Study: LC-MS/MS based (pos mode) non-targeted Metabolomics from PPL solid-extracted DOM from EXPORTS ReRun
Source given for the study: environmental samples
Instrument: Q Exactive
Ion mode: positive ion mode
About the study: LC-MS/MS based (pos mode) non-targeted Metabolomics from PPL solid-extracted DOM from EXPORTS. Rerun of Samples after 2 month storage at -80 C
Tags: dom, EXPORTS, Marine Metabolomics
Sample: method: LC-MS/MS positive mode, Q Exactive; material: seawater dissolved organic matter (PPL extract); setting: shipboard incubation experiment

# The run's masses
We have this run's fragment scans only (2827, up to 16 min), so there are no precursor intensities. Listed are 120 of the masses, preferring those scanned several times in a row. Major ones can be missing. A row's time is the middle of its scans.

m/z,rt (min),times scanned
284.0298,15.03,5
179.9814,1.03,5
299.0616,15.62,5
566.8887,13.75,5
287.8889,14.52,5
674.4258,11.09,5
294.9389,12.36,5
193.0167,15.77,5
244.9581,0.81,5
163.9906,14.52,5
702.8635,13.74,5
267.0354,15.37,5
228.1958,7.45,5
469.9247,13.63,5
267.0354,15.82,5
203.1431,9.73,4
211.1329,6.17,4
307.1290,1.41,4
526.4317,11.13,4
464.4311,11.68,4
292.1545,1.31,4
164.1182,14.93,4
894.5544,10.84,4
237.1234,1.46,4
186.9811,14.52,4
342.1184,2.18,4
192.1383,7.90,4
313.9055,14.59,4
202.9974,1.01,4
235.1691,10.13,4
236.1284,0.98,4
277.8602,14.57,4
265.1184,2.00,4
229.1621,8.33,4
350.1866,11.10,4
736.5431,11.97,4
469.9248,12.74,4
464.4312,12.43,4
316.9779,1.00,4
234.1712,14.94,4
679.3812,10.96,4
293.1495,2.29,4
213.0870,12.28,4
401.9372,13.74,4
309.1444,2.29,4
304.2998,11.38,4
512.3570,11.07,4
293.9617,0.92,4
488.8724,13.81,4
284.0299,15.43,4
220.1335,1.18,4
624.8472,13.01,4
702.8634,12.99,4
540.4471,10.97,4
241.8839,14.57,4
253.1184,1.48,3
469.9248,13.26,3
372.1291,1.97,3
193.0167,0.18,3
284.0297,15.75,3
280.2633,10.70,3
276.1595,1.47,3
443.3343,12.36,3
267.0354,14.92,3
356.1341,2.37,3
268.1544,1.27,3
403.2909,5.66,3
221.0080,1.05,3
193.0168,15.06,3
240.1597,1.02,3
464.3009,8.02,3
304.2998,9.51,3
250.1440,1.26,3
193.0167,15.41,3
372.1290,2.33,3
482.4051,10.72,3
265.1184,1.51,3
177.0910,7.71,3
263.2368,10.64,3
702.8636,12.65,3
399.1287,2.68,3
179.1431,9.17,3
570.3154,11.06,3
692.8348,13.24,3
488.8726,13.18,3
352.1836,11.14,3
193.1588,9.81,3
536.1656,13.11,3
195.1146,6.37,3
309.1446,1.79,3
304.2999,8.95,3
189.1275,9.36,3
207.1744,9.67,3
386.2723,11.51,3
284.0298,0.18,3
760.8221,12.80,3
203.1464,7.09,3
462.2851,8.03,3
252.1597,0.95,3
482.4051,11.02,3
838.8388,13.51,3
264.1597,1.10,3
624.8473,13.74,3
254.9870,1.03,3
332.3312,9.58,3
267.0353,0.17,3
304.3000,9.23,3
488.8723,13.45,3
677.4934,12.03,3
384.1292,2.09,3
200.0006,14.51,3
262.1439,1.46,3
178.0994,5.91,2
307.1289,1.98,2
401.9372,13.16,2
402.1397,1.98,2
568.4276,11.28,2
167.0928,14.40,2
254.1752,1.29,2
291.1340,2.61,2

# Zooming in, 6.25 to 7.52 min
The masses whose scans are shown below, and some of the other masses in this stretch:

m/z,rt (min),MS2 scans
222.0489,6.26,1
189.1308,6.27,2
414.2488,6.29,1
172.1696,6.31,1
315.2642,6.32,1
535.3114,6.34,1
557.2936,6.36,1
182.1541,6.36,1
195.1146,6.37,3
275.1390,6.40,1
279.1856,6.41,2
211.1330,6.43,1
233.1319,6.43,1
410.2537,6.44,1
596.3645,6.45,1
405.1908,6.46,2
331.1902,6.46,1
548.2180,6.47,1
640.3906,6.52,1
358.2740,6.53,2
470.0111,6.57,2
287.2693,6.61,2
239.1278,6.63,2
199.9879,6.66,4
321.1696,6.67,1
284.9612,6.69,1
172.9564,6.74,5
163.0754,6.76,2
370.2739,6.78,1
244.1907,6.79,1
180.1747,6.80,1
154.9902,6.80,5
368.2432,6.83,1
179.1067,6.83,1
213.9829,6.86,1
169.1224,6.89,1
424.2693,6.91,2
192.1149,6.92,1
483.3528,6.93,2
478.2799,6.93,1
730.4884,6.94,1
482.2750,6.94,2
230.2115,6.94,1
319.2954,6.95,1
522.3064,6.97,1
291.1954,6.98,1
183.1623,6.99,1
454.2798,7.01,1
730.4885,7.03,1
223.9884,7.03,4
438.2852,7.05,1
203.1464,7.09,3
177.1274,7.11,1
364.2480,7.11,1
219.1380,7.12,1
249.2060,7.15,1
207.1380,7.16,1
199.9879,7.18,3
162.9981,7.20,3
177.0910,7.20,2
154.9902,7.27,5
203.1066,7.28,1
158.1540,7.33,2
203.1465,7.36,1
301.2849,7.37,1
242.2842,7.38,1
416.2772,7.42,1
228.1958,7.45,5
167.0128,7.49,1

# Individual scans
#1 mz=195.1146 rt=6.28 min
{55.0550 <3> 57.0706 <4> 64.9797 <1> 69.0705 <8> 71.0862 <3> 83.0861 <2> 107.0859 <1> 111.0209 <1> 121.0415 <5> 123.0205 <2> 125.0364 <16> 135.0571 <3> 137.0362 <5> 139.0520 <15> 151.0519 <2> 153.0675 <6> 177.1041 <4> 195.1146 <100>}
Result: [M+H]+ of C8H19O3P; a weak lead is Octylphosphonic acid, CCCCCCCCP(=O)(O)O or something close to it. Likely class: Organic phosphonic acids and derivatives.
Chance of each structure for C8H19O3P [M+H]+:
  Octylphosphonic acid, CCCCCCCCP(=O)(O)O 42%
  other 58%
Fragment ions:
  195.1146 C8H20O3P+ precursor
  153.0675 C5H14O3P+ loss of C3H6
  151.0519 C5H12O3P+ loss of C3H8
  139.0520 C4H12O3P+ loss of C4H8
  137.0362 C4H10O3P+ loss of C4H10
  125.0364 C3H10O3P+ loss of C5H10
  123.0205 C3H8O3P+ loss of C5H12
  111.0209 C2H8O3P+ loss of C6H12
  107.0859 C8H11+
  83.0861 C6H11+
  71.0862 C5H11+ loss of C3H9O3P
  69.0705 C5H9+
  57.0706 C4H9+ loss of C4H11O3P
  55.0550 C4H7+

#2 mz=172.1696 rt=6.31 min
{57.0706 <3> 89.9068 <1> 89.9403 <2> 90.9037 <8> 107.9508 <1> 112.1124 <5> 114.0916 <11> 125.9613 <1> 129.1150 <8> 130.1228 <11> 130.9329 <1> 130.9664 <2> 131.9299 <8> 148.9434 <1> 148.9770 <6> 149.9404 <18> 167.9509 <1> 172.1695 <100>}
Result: Likely formula C10H21NO ([M+H]+, ion C10H22NO+).

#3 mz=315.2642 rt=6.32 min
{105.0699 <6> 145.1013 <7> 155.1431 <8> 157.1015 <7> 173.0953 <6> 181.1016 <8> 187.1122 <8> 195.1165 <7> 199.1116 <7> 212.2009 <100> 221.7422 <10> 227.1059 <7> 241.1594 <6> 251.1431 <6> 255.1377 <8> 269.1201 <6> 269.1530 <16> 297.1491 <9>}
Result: Likely formula C17H34N2O3 ([M+H]+, ion C17H35N2O3+). Likely class: Carboxylic acids and derivatives.
Chance of each structure:
  2-[3-(decanoylamino)propyl-dimethylazaniumyl]acetate, CCCCCCCCCC(=O)NCCC[N+](C)(C)CC(=O)[O-] as [M+H]+ 19%
  carboxymethyl-[3-(decanoylamino)propyl]-dimethylazanium, CCCCCCCCCC(=O)NCCC[N+](C)(C)CC(=O)O as [M]+ 9%
  other 72%
Fragment ions:
  212.2009 C13H26NO+ loss of C4H9NO2
  157.1015 C12H13+
  155.1431 C10H19O+ loss of C7H16N2O2
  145.1013 C11H13+
  105.0699 C8H9+

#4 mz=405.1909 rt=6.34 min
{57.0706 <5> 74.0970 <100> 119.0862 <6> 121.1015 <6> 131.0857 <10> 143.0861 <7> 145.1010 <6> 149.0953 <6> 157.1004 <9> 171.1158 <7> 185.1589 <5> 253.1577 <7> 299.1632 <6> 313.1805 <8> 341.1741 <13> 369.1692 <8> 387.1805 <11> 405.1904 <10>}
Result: The ion is C22H29O7+. This scan alone may not settle the call. Much of the strong signal is not assigned to this ion.

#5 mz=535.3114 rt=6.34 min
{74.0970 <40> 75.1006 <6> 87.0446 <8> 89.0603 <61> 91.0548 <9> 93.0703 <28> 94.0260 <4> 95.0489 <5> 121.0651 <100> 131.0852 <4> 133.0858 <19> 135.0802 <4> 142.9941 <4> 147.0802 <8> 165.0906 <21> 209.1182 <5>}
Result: [M+H]+ of C26H46O11; best candidate, uncertain: OCCOCCOCCOCCOCCOCCOCCOCCOCCOCCOc1ccccc1. Likely class: Phenol ethers.
Chance of each structure for C26H46O11 [M+H]+:
  OCCOCCOCCOCCOCCOCCOCCOCCOCCOCCOc1ccccc1 70%
  other 30%
Fragment ions:
  209.1182 C12H17O3+
  165.0906 C10H13O2+
  147.0802 C10H11O+
  135.0802 C9H11O+
  133.0858 C6H13O3+
  131.0852 C10H11+
  121.0651 C8H9O+
  95.0489 C6H7O+
  93.0703 C7H9+
  91.0548 C7H7+
  89.0603 C4H9O2+
  87.0446 C4H7O2+

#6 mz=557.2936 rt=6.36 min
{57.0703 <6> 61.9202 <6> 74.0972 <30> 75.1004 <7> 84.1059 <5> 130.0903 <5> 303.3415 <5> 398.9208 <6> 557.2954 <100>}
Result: Comes out with scan 5, and the two masses fit one molecule, C26H46O11, as [M+H]+ there and [M+Na]+ here. The ion is then C26H46NaO11+.

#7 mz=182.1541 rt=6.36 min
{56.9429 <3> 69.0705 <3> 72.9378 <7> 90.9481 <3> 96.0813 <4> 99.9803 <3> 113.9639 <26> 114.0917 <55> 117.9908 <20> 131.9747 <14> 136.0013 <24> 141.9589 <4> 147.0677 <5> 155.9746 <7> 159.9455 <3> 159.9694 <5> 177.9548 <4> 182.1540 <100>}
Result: The ion is C11H20NO+.

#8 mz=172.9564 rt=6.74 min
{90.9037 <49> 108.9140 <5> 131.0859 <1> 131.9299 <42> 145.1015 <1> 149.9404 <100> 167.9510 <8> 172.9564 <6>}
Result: Likely inorganic or metal-containing ion.

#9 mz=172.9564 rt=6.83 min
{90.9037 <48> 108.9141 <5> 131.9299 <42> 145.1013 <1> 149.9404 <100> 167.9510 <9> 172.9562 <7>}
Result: Likely inorganic or metal-containing ion.

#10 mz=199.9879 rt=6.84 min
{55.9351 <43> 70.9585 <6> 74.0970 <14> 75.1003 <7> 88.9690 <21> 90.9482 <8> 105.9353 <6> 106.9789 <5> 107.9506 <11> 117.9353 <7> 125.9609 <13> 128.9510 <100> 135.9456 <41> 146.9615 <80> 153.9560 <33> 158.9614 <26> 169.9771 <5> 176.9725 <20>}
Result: Likely inorganic or metal-containing ion.

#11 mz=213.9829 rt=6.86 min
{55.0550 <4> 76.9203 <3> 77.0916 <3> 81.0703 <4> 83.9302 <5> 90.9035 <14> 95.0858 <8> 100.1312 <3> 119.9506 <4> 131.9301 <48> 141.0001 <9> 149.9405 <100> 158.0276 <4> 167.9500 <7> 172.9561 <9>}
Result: Likely inorganic or metal-containing ion.

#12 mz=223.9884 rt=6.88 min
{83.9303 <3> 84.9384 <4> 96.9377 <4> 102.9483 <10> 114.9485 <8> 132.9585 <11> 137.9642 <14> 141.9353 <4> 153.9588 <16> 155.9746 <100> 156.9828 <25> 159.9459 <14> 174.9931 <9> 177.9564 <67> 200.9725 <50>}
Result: Likely inorganic or metal-containing ion.

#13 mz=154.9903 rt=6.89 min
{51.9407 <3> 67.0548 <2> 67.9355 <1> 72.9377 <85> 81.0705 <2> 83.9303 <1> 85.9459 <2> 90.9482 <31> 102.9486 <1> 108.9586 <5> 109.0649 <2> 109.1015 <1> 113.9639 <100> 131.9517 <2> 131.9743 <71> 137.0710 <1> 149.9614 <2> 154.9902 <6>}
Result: Likely inorganic or metal-containing ion.

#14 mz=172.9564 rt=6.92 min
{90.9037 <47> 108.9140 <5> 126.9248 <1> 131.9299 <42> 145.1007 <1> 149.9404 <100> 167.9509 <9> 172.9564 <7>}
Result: Likely inorganic or metal-containing ion.

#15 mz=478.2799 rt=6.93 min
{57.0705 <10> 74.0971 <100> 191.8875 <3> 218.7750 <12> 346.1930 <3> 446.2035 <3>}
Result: Ranked ion formulas (unconfirmed): C26H40NO7+ 0.54. Assuming C26H40NO7+: assigned ions: 74.0971 C4H12N+, 57.0705 C4H9+.

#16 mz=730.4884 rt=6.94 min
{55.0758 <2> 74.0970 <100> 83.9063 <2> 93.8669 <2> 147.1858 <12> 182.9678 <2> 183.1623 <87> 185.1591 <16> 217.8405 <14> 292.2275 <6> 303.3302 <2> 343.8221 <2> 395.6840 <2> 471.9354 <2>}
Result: Small ions: 74.0970 C4H12N+. Ranked ion formulas (unconfirmed): C42H68NO9+ 0.44.

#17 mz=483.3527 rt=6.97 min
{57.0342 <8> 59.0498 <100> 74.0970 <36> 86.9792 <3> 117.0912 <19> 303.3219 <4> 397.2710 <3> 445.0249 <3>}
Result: Likely PPG (8), CC(O)COC(C)COC(C)COC(C)COC(C)COC(C)COC(C)COC(C)CO or a close isomer (C24H50O9, [M+H]+). Likely class: Organooxygen compounds.
Chance of each structure for C24H50O9 [M+H]+:
  PPG (8), CC(O)COC(C)COC(C)COC(C)COC(C)COC(C)COC(C)COC(C)CO 43%
  CC(O)COC(C)COC(C)COC(C)COCC(C)OCC(C)OCC(C)OCC(C)O 6%
  other 51%
Fragment ions:
  117.0912 C6H13O2+
  59.0498 C3H7O+
  57.0342 C3H5O+

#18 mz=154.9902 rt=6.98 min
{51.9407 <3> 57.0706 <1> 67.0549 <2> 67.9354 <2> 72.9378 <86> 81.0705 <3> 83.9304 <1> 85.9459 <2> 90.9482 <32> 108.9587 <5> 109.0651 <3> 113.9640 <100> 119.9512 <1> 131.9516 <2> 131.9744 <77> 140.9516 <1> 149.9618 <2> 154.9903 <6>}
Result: Likely inorganic or metal-containing ion.

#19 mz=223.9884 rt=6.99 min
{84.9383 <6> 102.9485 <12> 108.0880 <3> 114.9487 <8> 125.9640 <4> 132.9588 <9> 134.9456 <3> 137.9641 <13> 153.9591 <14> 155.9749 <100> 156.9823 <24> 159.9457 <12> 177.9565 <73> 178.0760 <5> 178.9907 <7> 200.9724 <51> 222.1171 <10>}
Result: Likely inorganic or metal-containing ion.

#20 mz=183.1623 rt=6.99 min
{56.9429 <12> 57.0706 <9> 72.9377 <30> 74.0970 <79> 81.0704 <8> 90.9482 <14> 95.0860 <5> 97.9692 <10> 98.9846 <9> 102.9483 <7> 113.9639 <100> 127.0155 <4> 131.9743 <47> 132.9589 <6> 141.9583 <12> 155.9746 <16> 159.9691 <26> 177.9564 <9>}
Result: Small ions: 74.0970 C4H12N+.

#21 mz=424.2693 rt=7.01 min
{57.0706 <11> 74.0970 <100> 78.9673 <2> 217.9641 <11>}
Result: Ion formula probably C23H38NO6+. This ion alone may not settle the call.
Fragment ions:
  74.0970 C4H12N+
  57.0706 C4H9+

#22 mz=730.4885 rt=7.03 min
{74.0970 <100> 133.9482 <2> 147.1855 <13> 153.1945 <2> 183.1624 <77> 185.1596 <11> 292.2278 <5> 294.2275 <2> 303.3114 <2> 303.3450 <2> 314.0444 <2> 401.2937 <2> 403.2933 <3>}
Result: Ranked ion formulas (unconfirmed): C42H68NO9+ 0.63. If right, neutral C42H67NO9, [M+H]+. Assuming C42H68NO9+: fragments: 292.2278 C18H30NO2+, 74.0970 C4H12N+.

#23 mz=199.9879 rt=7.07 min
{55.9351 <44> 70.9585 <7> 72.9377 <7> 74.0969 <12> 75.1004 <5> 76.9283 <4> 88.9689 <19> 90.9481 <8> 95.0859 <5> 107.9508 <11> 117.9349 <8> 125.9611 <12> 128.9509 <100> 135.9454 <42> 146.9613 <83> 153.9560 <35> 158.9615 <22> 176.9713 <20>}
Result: Likely inorganic or metal-containing ion.

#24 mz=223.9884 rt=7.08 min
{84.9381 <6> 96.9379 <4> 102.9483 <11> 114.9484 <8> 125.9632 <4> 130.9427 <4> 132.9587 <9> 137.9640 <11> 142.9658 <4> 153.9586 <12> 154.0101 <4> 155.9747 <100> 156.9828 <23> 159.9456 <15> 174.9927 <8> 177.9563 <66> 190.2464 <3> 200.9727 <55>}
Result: Likely inorganic or metal-containing ion.

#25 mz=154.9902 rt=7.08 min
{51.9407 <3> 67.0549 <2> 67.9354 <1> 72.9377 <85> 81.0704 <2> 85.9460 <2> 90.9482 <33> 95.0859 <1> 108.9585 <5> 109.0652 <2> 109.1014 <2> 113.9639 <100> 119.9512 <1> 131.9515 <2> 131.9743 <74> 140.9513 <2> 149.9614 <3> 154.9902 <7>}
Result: Likely inorganic or metal-containing ion.

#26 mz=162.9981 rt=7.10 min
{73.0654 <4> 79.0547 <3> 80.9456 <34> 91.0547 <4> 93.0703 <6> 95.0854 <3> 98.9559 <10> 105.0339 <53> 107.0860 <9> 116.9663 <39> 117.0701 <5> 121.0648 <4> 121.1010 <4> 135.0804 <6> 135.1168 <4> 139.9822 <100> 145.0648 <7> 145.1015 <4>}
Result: Likely inorganic or metal-containing ion. This scan alone may not settle the call.

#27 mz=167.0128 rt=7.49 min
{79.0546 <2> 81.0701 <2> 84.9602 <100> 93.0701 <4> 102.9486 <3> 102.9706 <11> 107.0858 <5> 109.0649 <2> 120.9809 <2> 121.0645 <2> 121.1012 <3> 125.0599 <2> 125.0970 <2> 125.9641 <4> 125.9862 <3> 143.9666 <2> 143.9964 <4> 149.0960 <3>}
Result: Reads as calcium adduct ion (CaC5H7N2O2+).

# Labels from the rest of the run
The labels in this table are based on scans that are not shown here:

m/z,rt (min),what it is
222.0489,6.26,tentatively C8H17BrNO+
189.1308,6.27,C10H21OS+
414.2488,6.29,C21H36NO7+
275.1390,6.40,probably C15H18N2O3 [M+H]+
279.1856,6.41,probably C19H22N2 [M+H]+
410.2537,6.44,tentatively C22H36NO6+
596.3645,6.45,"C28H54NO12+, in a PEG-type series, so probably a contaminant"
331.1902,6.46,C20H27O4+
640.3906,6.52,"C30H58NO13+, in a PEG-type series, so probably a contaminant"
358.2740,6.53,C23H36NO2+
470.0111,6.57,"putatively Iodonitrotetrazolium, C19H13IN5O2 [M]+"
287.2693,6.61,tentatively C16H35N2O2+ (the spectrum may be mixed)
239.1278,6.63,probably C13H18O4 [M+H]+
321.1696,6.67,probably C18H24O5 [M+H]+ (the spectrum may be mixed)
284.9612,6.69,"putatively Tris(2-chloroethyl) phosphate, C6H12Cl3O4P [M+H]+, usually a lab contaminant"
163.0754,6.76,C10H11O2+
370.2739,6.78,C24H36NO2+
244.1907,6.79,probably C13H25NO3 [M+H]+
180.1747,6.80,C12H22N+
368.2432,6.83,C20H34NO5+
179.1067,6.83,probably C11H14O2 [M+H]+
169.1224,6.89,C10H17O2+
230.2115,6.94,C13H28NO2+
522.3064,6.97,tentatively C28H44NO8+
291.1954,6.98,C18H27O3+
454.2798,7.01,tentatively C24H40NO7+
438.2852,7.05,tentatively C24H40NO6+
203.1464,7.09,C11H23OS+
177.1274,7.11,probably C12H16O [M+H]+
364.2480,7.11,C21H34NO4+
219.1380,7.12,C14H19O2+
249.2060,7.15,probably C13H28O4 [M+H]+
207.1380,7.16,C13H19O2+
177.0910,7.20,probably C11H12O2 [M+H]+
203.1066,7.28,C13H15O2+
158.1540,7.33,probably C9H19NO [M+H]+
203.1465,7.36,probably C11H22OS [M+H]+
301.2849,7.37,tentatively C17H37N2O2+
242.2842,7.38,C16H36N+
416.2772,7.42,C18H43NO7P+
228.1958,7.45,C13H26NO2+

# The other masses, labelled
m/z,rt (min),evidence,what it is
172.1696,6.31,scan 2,probably C10H21NO [M+H]+
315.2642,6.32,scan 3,probably C17H34N2O3 [M+H]+
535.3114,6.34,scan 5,"tentatively OCCOCCOCCOCCOCCOCCOCCOCCOCCOCCOc1ccccc1, C26H46O11 [M+H]+, usually a lab contaminant"
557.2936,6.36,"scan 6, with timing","probably [M+Na]+ of the molecule that gives 535.3114 (tentatively OCCOCCOCCOCCOCCOCCOCCOCCOCCOCCOc1ccccc1), usually a lab contaminant"
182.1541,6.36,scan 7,probably C11H20NO+
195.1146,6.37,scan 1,"tentatively Octylphosphonic acid or an isomer, C8H19O3P [M+H]+, usually a lab contaminant"
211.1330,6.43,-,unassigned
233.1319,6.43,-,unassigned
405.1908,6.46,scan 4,probably C22H29O7+ (the spectrum may be mixed)
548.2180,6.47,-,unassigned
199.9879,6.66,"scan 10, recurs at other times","probably an inorganic or metal-containing ion (perhaps background, or a peak's tail)"
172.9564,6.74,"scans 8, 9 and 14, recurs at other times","probably an inorganic or metal-containing ion (perhaps background, or a peak's tail)"
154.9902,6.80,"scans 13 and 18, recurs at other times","probably an inorganic or metal-containing ion (perhaps background, or a peak's tail)"
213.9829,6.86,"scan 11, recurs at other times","probably an inorganic or metal-containing ion (perhaps background, or a peak's tail)"
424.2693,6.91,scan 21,tentatively C23H38NO6+
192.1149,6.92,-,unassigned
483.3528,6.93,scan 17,"likely PPG (8) or an isomer, C24H50O9 [M+H]+, usually a lab contaminant"
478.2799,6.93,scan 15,unassigned
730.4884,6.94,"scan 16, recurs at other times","unassigned (perhaps background, or a peak's tail)"
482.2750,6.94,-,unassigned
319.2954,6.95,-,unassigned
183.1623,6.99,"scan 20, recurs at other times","unassigned (perhaps background, or a peak's tail)"
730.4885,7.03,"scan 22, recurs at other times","unassigned (perhaps background, or a peak's tail)"
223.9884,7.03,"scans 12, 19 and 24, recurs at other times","probably an inorganic or metal-containing ion (perhaps background, or a peak's tail)"
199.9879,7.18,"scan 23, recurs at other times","probably an inorganic or metal-containing ion (perhaps background, or a peak's tail)"
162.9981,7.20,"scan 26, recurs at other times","probably an inorganic or metal-containing ion (perhaps background, or a peak's tail)"
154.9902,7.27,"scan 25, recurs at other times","probably an inorganic or metal-containing ion (perhaps background, or a peak's tail)"
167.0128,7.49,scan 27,probably a calcium adduct ion

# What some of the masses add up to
- At 6.34 min, 2 masses probably come from one molecule, tentatively OCCOCCOCCOCCOCCOCCOCCOCCOCCOCCOc1ccccc1 (C26H46O11), usually a lab contaminant: 535.3114 [M+H]+ and 557.2936 [M+Na]+.